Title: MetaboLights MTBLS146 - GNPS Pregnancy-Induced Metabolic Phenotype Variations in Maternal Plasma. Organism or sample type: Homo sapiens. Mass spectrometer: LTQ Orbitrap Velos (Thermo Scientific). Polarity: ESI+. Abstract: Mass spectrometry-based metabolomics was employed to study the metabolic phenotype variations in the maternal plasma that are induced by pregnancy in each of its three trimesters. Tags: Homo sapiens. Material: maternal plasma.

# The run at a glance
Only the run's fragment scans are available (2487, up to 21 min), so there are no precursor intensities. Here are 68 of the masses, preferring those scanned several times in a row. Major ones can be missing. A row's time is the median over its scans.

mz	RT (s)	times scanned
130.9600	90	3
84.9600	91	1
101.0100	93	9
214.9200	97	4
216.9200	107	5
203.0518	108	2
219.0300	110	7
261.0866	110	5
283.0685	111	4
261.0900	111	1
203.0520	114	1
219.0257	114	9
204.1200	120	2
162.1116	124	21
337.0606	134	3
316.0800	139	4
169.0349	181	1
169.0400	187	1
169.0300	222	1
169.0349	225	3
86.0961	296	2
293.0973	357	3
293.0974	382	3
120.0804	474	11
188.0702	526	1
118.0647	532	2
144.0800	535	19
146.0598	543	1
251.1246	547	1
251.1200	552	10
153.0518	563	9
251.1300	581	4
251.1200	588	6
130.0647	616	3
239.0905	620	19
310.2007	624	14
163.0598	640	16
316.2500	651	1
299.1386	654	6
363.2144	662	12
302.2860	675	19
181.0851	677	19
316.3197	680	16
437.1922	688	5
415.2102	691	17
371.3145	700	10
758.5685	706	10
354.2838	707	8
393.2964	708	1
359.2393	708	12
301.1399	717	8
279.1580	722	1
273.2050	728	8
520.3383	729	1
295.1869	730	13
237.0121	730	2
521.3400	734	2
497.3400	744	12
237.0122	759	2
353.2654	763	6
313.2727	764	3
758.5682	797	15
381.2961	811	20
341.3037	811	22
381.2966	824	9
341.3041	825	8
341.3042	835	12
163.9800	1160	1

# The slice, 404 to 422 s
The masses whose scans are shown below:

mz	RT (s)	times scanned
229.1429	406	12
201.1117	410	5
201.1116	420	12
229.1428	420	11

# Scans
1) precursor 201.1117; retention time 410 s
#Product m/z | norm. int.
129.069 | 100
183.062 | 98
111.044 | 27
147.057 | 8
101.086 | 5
Tentative composition C10H17O4+. This scan alone may not settle the call.
Annotated peaks:
129.069 = C10H9+
111.044 = C6H7O2+ loss of C4H10O2

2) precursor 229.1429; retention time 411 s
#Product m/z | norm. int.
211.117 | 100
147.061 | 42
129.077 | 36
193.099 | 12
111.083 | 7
Composition C12H21O4+; not identified further. This scan alone may not settle the call. Much of the strong signal is not assigned to this ion.

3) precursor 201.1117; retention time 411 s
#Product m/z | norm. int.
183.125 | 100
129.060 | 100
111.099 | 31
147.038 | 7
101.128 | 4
Tentative composition C10H17O4+. This scan alone may not settle the call. Much of the strong signal is not assigned to this ion.

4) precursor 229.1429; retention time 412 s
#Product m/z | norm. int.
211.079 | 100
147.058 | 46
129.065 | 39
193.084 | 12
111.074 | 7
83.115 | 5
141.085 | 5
Tentative composition C12H21O4+. This scan alone may not settle the call. Much of the strong signal is not assigned to this ion.

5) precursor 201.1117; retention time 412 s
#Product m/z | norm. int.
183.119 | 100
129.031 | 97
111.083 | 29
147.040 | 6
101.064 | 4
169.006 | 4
Tentative composition C10H17O4+. This scan alone may not settle the call. Much of the strong signal is not assigned to this ion.

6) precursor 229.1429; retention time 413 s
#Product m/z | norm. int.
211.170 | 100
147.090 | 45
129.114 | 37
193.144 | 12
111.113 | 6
Tentative composition C12H21O4+. This scan alone may not settle the call. Much of the strong signal is not assigned to this ion.

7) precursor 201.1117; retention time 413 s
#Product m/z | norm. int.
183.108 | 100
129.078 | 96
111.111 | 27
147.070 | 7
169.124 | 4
Tentative composition C10H17O4+. This scan alone may not settle the call. Much of the strong signal is not assigned to this ion.

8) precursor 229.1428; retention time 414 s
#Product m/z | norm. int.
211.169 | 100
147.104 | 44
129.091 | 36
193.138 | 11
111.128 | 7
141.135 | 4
Tentative composition C12H21O4+. This scan alone may not settle the call. Much of the strong signal is not assigned to this ion.

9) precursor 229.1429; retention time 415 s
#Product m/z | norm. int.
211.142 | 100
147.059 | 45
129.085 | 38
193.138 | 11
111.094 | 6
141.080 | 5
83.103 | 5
Tentative composition C12H21O4+. This scan alone may not settle the call. Much of the strong signal is not assigned to this ion.

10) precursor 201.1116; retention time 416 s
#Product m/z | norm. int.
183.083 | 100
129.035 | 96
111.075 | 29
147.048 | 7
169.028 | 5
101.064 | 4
Tentative composition C10H17O4+. This scan alone may not settle the call. Much of the strong signal is not assigned to this ion.

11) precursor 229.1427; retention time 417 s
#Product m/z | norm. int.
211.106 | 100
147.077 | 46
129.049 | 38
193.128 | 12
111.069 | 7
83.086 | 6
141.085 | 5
Tentative composition C12H21O4+. This scan alone may not settle the call. Much of the strong signal is not assigned to this ion.

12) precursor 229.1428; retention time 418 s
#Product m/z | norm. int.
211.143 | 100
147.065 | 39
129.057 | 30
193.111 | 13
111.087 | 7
Tentative composition C12H21O4+. This scan alone may not settle the call. Much of the strong signal is not assigned to this ion.

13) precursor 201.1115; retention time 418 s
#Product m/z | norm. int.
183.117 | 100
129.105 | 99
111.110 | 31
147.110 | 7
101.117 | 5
Tentative composition C10H17O4+. This scan alone may not settle the call. Much of the strong signal is not assigned to this ion.

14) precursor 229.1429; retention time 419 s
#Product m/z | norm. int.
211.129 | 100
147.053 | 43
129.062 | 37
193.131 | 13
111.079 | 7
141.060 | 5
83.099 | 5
Tentative composition C12H21O4+. This scan alone may not settle the call.

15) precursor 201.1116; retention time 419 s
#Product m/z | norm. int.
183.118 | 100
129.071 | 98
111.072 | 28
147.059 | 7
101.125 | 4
Tentative composition C10H17O4+. This scan alone may not settle the call. Much of the strong signal is not assigned to this ion.

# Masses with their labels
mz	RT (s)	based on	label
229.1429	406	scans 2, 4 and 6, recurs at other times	probably C12H21O4+ (the spectrum may be mixed) (perhaps background, or a peak's tail)
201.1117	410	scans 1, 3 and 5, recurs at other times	tentatively C10H17O4+ (perhaps background, or a peak's tail)
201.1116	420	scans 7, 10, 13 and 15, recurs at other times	tentatively C10H17O4+ (the spectrum may be mixed) (perhaps background, or a peak's tail)
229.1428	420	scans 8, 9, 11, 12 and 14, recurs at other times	tentatively C12H21O4+ (the spectrum may be mixed) (perhaps background, or a peak's tail)